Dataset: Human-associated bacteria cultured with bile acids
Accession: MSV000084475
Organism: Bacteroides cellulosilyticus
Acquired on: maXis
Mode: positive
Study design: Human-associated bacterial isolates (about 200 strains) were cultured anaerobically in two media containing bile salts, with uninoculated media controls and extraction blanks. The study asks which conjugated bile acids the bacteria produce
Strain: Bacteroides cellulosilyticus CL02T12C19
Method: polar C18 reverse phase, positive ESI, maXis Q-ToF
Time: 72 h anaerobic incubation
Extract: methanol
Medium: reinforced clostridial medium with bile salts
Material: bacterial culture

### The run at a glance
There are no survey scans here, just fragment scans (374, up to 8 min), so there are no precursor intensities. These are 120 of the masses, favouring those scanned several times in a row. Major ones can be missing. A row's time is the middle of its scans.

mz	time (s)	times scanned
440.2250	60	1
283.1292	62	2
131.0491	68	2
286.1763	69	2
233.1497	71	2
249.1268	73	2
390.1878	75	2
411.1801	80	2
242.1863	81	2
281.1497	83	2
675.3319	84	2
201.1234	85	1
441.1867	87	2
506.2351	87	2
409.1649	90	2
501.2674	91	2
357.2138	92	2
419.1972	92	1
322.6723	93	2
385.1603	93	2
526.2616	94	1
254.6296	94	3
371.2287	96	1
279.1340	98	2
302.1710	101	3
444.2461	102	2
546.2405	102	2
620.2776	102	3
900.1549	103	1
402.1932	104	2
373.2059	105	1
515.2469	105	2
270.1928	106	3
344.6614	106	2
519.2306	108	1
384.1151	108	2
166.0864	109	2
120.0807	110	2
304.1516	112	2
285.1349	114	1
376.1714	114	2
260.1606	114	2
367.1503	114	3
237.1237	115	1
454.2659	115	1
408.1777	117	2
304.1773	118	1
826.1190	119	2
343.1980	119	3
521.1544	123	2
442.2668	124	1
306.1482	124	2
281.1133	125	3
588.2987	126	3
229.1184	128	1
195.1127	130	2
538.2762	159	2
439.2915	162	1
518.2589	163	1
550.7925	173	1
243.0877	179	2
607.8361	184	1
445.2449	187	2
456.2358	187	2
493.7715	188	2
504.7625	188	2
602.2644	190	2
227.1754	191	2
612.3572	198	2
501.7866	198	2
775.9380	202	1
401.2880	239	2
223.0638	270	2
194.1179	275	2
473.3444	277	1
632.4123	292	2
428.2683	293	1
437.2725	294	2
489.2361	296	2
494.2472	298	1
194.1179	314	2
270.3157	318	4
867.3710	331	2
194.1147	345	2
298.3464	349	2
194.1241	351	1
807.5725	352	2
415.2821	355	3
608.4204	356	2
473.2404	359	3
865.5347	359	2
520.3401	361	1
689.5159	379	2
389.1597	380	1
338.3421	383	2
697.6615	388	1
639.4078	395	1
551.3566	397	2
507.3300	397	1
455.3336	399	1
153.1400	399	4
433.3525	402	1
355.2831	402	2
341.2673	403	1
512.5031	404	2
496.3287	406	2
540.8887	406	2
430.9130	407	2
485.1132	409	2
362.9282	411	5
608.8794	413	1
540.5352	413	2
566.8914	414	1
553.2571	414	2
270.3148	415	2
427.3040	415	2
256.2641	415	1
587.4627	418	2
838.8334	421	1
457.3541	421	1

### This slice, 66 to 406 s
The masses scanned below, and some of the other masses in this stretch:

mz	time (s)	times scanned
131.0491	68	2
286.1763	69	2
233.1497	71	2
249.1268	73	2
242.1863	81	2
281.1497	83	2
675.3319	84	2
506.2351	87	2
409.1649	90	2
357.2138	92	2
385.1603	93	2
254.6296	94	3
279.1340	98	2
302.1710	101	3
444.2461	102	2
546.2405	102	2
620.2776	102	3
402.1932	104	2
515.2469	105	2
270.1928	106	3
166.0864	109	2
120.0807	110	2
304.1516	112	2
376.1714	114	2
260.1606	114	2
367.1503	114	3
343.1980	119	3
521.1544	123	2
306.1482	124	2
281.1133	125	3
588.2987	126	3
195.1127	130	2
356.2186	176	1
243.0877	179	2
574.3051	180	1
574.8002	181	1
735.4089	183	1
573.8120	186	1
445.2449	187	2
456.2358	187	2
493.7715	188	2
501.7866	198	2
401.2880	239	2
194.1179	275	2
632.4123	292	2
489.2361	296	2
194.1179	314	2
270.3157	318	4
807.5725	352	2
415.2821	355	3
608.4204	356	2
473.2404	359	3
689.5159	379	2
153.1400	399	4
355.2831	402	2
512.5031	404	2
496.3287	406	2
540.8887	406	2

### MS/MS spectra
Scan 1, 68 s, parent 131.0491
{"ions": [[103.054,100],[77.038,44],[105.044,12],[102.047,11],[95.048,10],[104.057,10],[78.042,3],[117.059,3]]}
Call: Ion formula C9H7O+; adduct and structure open. Estimated probability 1.00.
Fragment ions: 77.038 = C6H5+ (loss of C3H2O) | 102.047 = C8H6+• | 103.054 = C8H7+ (loss of CO)

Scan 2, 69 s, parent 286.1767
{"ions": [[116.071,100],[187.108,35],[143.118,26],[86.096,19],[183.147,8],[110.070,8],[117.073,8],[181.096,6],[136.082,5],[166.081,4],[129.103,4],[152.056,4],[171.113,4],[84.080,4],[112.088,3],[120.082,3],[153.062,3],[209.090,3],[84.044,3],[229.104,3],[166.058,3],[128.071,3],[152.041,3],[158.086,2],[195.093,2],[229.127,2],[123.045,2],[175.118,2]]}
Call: Likely formula C13H23N3O4 ([M+H]+, ion C13H24N3O4+). Estimated probability 0.97. Likely class: Carboxylic acids and derivatives.
Fragment ions: 86.096 = C5H12N+ | 116.071 = C5H10NO2+ | 129.103 = C6H13N2O+ | 143.118 = C7H15N2O+ | 187.108 = C8H15N2O3+ (loss of C5H9NO)

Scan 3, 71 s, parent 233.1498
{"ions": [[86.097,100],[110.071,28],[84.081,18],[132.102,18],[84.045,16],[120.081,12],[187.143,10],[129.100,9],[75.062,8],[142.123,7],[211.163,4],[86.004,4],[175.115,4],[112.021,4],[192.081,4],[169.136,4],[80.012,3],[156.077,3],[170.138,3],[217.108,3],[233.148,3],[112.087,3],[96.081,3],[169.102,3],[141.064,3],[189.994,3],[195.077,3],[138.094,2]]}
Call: Likely formula C10H20N2O4 ([M+H]+, ion C10H21N2O4+). Estimated probability 0.92. Likely class: Carboxylic acids and derivatives.
Ranked candidates for C10H20N2O4 [M+H]+: Threonylleucine, CC(C)CC(NC(=O)C(N)C(C)O)C(=O)O, p=6% | Thr-Ile, CCC(C)C(NC(=O)C(N)C(C)O)C(=O)O, p=4% | not listed, p=90%
Fragment ions: 84.045 = C4H6NO+ | 84.081 = C5H10N+ | 86.097 = C5H12N+ | 120.081 = C8H10N+ | 132.102 = C6H14NO2+ | 142.123 = C8H16NO+ (loss of C2H5NO3) | 187.143 = C9H19N2O2+ (loss of CH2O2) | 233.148 = C10H21N2O4+ precursor

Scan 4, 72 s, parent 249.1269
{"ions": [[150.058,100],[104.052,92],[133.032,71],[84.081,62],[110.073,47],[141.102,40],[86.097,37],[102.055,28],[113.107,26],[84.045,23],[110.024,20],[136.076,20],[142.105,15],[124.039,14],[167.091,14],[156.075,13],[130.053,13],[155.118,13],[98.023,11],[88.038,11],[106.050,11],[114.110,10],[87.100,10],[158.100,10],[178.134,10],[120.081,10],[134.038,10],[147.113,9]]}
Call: Likely formula C10H20N2O3S ([M+H]+, ion C10H21N2O3S+). Estimated probability 0.92. Likely class: Carboxylic acids and derivatives.
Fragment ions: 84.045 = C4H6NO+ | 84.081 = C5H10N+ | 86.097 = C5H12N+ | 102.055 = C4H8NO2+ | 106.050 = C3H8NO3+ | 110.024 = C5H4NO2+ | 113.107 = C6H13N2+ | 120.081 = C8H10N+ | 124.039 = C6H6NO2+ | 133.032 = C5H9O2S+ | 136.076 = C8H10NO+ | 141.102 = C7H13N2O+ | 147.113 = C6H15N2O2+ | 150.058 = C5H12NO2S+ (loss of C5H9NO) | 155.118 = C8H15N2O+ (loss of C2H6O2S) | 158.100 = C8H16NS+ (loss of C2H5NO3)

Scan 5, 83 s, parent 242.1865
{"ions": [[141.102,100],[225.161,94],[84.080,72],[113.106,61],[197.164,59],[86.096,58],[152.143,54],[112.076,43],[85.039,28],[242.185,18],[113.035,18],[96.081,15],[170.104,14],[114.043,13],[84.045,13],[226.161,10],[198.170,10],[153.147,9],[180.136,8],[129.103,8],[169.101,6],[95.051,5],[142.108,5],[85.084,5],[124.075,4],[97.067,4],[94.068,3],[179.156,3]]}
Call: Likely formula C12H23N3O2 ([M+H]+, ion C12H24N3O2+). Estimated probability 0.86. Likely class: Carboxylic acids and derivatives.
Ranked candidates for C12H23N3O2 [M+H]+: 3-(4-aminobutyl)-6-(2-methylpropyl)piperazine-2,5-dione, CC(C)CC1NC(=O)C(CCCCN)NC1=O, p=27% | 3-(4-aminobutyl)-6-[(2S)-butan-2-yl]piperazine-2,5-dione, CCC(C)C1NC(=O)C(CCCCN)NC1=O (in silico), p=8% | not listed, p=65%
Fragment ions: 84.045 = C4H6NO+ | 84.080 = C5H10N+ | 85.039 = C3H5N2O+ | 86.096 = C5H12N+ | 96.081 = C6H10N+ | 112.076 = C6H10NO+ | 113.035 = C4H5N2O2+ | 124.075 = C7H10NO+ | 129.103 = C6H13N2O+ | 141.102 = C7H13N2O+ | 152.143 = C10H18N+ (loss of C2H6N2O2) | 197.164 = C11H21N2O+ (loss of CH3NO) | 225.161 = C12H21N2O2+ (loss of NH3) | 242.185 = C12H24N3O2+ precursor

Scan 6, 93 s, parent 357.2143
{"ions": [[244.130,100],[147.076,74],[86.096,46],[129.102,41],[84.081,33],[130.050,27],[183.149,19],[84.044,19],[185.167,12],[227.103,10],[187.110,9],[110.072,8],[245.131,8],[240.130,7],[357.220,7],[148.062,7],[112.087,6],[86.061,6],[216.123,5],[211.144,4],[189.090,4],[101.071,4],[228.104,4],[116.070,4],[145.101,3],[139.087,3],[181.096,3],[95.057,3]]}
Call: Likely formula C16H28N4O5 ([M+H]+, ion C16H29N4O5+). Estimated probability 0.98.
Ranked candidates for C16H28N4O5 [M+H]+: Leu-Pro-Gln, CC(C)CC(N)C(=O)N1CCCC1C(=O)NC(CCC(N)=O)C(=O)O, p=19% | Ile-Pro-Gln, CCC(C)C(N)C(=O)N1CCCC1C(=O)NC(CCC(N)=O)C(=O)O, p=15% | not listed, p=66%
Fragment ions: 84.044 = C4H6NO+ | 84.081 = C5H10N+ | 86.061 = C4H8NO+ | 86.096 = C5H12N+ | 112.087 = C5H10N3+ | 129.102 = C6H13N2O+ | 130.050 = C5H8NO3+ | 147.076 = C5H11N2O3+ | 183.149 = C10H19N2O+ | 211.144 = C11H19N2O2+ | 216.123 = C10H18NO4+ | 227.103 = C10H15N2O4+ | 244.130 = C10H18N3O4+

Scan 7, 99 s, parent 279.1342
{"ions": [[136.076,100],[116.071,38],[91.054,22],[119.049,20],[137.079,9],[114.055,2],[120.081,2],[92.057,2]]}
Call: Putatively tyrosyl-proline (C14H18N2O4, [M+H]+): NC(Cc1ccc(O)cc1)C(=O)N1CCCC1C(=O)O.
Fragment ions: 91.054 = C7H7+ benzyl/tropylium | 114.055 = C5H8NO2+ (*N1CCCC1C(=O)O) | 116.071 = C5H10NO2+ (*N1CCCC1C(=O)O) | 119.049 = C8H7O+ | 136.076 = C8H10NO+ tyrosine immonium

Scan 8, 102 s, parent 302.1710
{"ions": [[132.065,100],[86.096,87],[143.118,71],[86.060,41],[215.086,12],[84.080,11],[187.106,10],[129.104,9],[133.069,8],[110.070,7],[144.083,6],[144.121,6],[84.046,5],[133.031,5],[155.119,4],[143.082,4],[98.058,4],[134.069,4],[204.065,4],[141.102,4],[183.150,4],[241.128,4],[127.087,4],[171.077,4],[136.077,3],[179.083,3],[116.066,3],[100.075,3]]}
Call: Likely formula C13H23N3O5 ([M+H]+, ion C13H24N3O5+). Estimated probability 0.94.
Ranked candidates for C13H23N3O5 [M+H]+: CC(C)CC(NC(=O)CN)C(=O)N1CC(O)CC1C(=O)O, p=27% | CCC(C)C(NC(=O)CN)C(=O)N1CC(O)CC1C(=O)O (in silico), p=6% | not listed, p=67%
Fragment ions: 84.080 = C5H10N+ | 86.060 = C4H8NO+ | 86.096 = C5H12N+ | 132.065 = C5H10NO3+ | 143.082 = C6H11N2O2+ | 143.118 = C7H15N2O+ | 155.119 = C8H15N2O+

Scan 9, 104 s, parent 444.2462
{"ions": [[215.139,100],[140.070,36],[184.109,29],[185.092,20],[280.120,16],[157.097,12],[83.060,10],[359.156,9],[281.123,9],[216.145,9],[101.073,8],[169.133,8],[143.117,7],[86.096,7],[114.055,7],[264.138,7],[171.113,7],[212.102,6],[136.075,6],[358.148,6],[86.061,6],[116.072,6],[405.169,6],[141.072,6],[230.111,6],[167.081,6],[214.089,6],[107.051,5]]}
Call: Likely formula C19H33N5O7 ([M+H]+, ion C19H34N5O7+). Estimated probability 0.96.
Ranked candidates for C19H33N5O7 [M+H]+: CC(C)C(NC(=O)C1CCCN1C(=O)C(NC(=O)C(N)CCC(N)=O)C(C)O)C(=O)O (in silico), p=13% | not listed, p=87%
Fragment ions: 83.060 = C4H7N2+ | 86.061 = C4H8NO+ | 86.096 = C5H12N+ | 114.055 = C5H8NO2+ | 136.075 = C8H10NO+ | 140.070 = C5H8N4O+• | 157.097 = C7H13N2O2+ | 167.081 = C8H11N2O2+ | 169.133 = C9H17N2O+ | 171.113 = C8H15N2O2+ | 185.092 = C8H13N2O3+ | 212.102 = C9H14N3O3+ | 215.139 = C10H19N2O3+ | 280.120 = C14H18NO5+ | 281.123 = C12H17N4O4+ | 359.156 = C14H23N4O7+ (loss of C5H11N)

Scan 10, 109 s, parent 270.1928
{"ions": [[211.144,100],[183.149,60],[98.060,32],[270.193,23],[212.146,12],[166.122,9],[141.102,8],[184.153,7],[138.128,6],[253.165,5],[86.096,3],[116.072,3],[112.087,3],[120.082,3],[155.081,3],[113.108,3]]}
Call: Likely formula C12H23N5O2 ([M+H]+, ion C12H24N5O2+). Estimated probability 0.97. Likely class: Carboxylic acids and derivatives.
Ranked candidates for C12H23N5O2 [M+H]+: cyclo(L-Leu-Arg), CC(C)CC1NC(=O)C(CCCNC(=N)N)NC1=O, p=44% | CCC(C)C1NC(=O)C(CCCNC(=N)N)NC1=O (in silico), p=7% | not listed, p=49%
Fragment ions: 98.060 = C5H8NO+ | 138.128 = C9H16N+ | 141.102 = C7H13N2O+ | 166.122 = C10H16NO+ | 183.149 = C10H19N2O+ (loss of C2H5N3O) | 211.144 = C11H19N2O2+ (loss of CH5N3) | 253.165 = C12H21N4O2+ (loss of NH3) | 270.193 = C12H24N5O2+ precursor

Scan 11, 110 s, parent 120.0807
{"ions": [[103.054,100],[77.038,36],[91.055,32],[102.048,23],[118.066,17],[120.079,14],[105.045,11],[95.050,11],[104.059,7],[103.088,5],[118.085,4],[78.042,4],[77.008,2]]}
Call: Ion formula C8H10N+; adduct and structure open. May be an in-source fragment. Estimated probability 1.00.
Fragment ions: 77.038 = C6H5+ (loss of C2H5N) | 91.055 = C7H7+ (loss of CH3N) | 103.054 = C8H7+ (loss of NH3)

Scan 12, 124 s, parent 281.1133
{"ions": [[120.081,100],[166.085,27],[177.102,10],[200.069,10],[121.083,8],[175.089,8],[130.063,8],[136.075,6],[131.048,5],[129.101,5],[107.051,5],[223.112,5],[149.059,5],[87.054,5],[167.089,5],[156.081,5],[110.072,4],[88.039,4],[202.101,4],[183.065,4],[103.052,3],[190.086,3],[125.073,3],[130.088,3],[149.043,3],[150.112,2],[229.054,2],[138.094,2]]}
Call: Tentative: Asp-Phe (C13H16N2O5, [M+H]+), NC(CC(=O)O)C(O)=NC(Cc1ccccc1)C(=O)O, or a close isomer. Compound class: Carboxylic acids and derivatives.
Fragment ions: 88.039 = C3H6NO2+ | 120.081 = C8H10N+ | 149.059 = C9H9O2+ | 166.085 = C9H12NO2+ | 190.086 = C11H12NO2+ (loss of C2H5NO3)

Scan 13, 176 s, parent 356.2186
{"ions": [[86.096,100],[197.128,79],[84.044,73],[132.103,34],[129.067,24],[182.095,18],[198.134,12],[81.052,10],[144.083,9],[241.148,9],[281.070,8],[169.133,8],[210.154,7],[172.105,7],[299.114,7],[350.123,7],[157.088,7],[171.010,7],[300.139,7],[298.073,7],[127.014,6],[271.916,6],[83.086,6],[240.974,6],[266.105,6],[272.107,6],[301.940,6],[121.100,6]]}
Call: Tentative composition C17H30N3O5+. Estimated probability 0.84.
Fragment ions: 83.086 = C6H11+ | 84.044 = C4H6NO+ | 86.096 = C5H12N+ | 121.100 = C9H13+ | 127.014 = C4H3N2O3+ | 132.103 = C6H14NO2+ | 169.133 = C9H17N2O+ | 197.128 = C10H17N2O2+

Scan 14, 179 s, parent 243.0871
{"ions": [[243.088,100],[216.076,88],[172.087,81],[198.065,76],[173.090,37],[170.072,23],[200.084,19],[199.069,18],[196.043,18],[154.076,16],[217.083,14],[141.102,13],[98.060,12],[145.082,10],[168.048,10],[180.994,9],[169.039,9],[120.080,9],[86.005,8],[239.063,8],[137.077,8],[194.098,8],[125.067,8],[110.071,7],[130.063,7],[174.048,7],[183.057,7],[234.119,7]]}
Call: Tentatively lumichrome, Cc1cc2nc3[nH]c(=O)[nH]c(=O)c3nc2cc1C (C12H10N4O2, [M+H]+).

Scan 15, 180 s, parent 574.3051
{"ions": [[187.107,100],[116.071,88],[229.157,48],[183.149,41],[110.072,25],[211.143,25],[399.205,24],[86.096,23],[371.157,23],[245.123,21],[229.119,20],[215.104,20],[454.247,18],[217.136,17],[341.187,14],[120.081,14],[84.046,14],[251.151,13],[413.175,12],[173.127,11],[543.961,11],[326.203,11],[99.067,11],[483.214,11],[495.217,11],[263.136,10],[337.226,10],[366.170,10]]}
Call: Tentative composition C25H44N5O10+. The call may need more than this one scan. Estimated probability 0.55.
Fragment ions: 86.096 = C5H12N+ | 110.072 = C5H8N3+ | 116.071 = C5H10NO2+ | 120.081 = C8H10N+ | 183.149 = C10H19N2O+ | 215.104 = C9H15N2O4+ | 229.119 = C10H17N2O4+ | 229.157 = C14H19N3+• | 245.123 = C9H17N4O4+ | 263.136 = C9H19N4O5+ | 326.203 = C11H28N5O6+ | 366.170 = C22H24NO4+ | 371.157 = C15H23N4O7+ | 399.205 = C23H29NO5+•

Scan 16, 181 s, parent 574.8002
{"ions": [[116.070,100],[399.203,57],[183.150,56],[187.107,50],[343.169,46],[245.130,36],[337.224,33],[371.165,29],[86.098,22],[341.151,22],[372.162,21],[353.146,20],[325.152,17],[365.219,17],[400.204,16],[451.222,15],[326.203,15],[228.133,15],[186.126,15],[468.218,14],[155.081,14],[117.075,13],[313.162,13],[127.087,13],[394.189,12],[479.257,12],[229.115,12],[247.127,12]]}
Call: Low-mass fragments fit 127.087 C6H11N2O+, 116.070 C5H10NO2+. No formula scored well. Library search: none.

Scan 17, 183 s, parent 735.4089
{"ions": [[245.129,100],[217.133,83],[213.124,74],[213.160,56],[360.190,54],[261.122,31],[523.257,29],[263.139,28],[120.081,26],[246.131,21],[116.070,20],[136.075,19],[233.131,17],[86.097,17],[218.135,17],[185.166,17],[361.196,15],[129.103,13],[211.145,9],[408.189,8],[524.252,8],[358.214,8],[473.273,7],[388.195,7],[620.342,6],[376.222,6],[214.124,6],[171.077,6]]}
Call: [M+H]+ of C39H54N6O8; a weak lead is CC(C)CC(N)C(=O)NC(C(=O)NC(Cc1ccc(O)cc1)C(=O)N1CCCC1C(=O)NC(Cc1ccccc1)C(=O)N1CCCC1C(=O)O)C(C)C or something close to it. Estimated probability 0.52. Likely class: Polypeptides.
Ranked candidates for C39H54N6O8 [M+H]+: CC(C)CC(N)C(=O)NC(C(=O)NC(Cc1ccc(O)cc1)C(=O)N1CCCC1C(=O)NC(Cc1ccccc1)C(=O)N1CCCC1C(=O)O)C(C)C, p=38% | CCC(C)C(NC(=O)C(N)C(C)C)C(=O)NC(Cc1ccc(O)cc1)C(=O)N1CCCC1C(=O)NC(Cc1ccccc1)C(=O)N1CCCC1C(=O)O (in silico), p=3% | not listed, p=59%
Fragment ions: 86.097 = C5H12N+ | 120.081 = C8H10N+ | 129.103 = C6H13N2O+ | 136.075 = C6H8N4+• | 171.077 = C7H11N2O3+ | 185.166 = C10H21N2O+ | 211.145 = C11H19N2O2+ | 213.124 = C10H17N2O3+ | 213.160 = C11H21N2O2+ | 217.133 = C13H17N2O+ | 245.129 = C14H17N2O2+ | 263.139 = C14H19N2O3+ | 376.222 = C20H30N3O4+ | 408.189 = C18H26N5O6+ | 473.273 = C20H37N6O7+ | 523.257 = C28H35N4O6+ | 524.252 = C27H34N5O6+ | 620.342 = C34H46N5O6+

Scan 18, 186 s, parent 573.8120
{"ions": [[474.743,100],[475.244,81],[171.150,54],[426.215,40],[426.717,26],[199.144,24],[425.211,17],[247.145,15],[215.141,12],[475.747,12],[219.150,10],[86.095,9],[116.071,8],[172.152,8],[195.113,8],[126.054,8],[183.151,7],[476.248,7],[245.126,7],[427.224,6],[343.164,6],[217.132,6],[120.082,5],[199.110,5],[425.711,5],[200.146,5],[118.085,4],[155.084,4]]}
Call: Low-mass fragments fit 120.082 C8H10N+, 116.071 C5H10NO2+. No formula scored well. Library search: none.

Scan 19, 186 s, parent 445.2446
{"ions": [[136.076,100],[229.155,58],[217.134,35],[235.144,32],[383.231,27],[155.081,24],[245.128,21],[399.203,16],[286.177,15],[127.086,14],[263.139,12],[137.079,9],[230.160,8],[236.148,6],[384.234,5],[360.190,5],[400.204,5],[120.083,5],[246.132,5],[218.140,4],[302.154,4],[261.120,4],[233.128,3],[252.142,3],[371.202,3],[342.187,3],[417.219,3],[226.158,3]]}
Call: Mass differences fit C2H6O to 399.203. Tentative formulas, best first: C23H33N4O5+, score 0.18. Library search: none.

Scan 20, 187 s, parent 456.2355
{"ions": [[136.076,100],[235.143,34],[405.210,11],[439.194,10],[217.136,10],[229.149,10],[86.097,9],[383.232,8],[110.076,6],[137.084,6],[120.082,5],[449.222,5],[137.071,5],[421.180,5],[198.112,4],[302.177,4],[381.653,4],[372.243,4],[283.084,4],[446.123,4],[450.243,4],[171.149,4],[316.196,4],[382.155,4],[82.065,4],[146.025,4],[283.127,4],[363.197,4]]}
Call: Low-mass fragments fit 136.076 C8H10NO+, 120.082 C8H10N+, 86.097 C5H12N+. Possible markers: 136.076 (tyrosine immonium). No formula scored well. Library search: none.

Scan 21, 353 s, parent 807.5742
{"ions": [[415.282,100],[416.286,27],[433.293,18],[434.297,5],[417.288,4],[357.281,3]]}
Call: Ion formula C48H80NaO8+; adduct and structure open. Estimated probability 1.00.

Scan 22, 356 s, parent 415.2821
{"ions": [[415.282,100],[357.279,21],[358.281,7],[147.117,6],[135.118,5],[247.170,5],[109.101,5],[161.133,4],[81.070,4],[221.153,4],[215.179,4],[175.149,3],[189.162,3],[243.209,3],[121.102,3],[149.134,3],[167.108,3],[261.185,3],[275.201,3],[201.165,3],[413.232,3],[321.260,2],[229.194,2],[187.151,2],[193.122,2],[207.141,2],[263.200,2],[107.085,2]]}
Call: Ion formula C24H40NaO4+; adduct and structure open. Estimated probability 1.00.
Fragment ions: 81.070 = C6H9+ | 107.085 = C8H11+ | 109.101 = C8H13+ | 121.102 = C9H13+ | 147.117 = C11H15+ | 149.134 = C11H17+ | 161.133 = C12H17+ | 167.108 = C10H15O2+ | 175.149 = C13H19+ | 193.122 = C12H17O2+ | 201.165 = C15H21+ | 215.179 = C16H23+ | 247.170 = C16H23O2+ | 261.185 = C17H25O2+ | 263.200 = C17H27O2+ | 275.201 = C18H27O2+ | 321.260 = C24H33+ | 415.282 = C24H40NaO4+ precursor

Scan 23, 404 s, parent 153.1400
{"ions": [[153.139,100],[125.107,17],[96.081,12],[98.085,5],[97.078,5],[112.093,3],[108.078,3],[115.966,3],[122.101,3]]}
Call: Ion formula C9H17N2+; adduct and structure open. Estimated probability 0.92.
Fragment ions: 96.081 = C6H10N+ (loss of C3H7N) | 125.107 = C7H13N2+ (loss of C2H4) | 153.139 = C9H17N2+ precursor

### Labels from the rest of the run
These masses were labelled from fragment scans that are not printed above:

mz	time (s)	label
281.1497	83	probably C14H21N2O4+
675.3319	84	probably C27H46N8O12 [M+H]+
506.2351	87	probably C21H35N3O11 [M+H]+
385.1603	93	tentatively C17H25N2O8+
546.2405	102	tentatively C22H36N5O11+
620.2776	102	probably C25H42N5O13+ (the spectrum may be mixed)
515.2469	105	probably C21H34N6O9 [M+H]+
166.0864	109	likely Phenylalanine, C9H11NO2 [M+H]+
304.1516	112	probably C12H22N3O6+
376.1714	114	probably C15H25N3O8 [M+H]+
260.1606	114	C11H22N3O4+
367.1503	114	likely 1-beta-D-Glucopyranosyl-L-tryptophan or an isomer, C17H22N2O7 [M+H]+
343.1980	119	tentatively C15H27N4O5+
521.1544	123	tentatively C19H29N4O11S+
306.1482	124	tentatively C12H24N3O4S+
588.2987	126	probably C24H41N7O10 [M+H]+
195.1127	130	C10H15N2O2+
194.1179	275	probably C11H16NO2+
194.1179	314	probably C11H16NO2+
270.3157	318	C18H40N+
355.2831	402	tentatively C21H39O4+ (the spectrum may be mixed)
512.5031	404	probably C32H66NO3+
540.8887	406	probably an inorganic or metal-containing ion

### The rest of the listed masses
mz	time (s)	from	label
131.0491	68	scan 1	C9H7O+
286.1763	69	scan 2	probably C13H23N3O4 [M+H]+
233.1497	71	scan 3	probably C10H20N2O4 [M+H]+
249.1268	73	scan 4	probably C10H20N2O3S [M+H]+
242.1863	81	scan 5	probably C12H23N3O2 [M+H]+
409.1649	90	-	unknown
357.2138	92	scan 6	probably C16H28N4O5 [M+H]+
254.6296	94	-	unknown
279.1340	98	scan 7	putatively tyrosyl-proline, C14H18N2O4 [M+H]+
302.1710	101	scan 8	probably C13H23N3O5 [M+H]+
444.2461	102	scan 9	probably C19H33N5O7 [M+H]+
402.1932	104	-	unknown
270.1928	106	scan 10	probably C12H23N5O2 [M+H]+
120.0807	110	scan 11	C8H10N+
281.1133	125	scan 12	tentatively Asp-Phe or an isomer, C13H16N2O5 [M+H]+
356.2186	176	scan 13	tentatively C17H30N3O5+
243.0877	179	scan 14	tentatively lumichrome, C12H10N4O2 [M+H]+
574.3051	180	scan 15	tentatively C25H44N5O10+
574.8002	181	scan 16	unknown
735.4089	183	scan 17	tentatively CC(C)CC(N)C(=O)NC(C(=O)NC(Cc1ccc(O)cc1)C(=O)N1CCCC1C(=O)NC(Cc1ccccc1)C(=O)N1CCCC1C(=O)O)C(C)C or an isomer, C39H54N6O8 [M+H]+
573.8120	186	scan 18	unknown
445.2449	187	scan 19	unknown
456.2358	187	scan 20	unknown
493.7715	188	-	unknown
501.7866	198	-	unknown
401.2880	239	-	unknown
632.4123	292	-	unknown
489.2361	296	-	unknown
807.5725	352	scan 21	C48H80NaO8+
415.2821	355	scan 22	C24H40NaO4+
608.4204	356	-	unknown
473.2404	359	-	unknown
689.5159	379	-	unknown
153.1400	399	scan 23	C9H17N2+
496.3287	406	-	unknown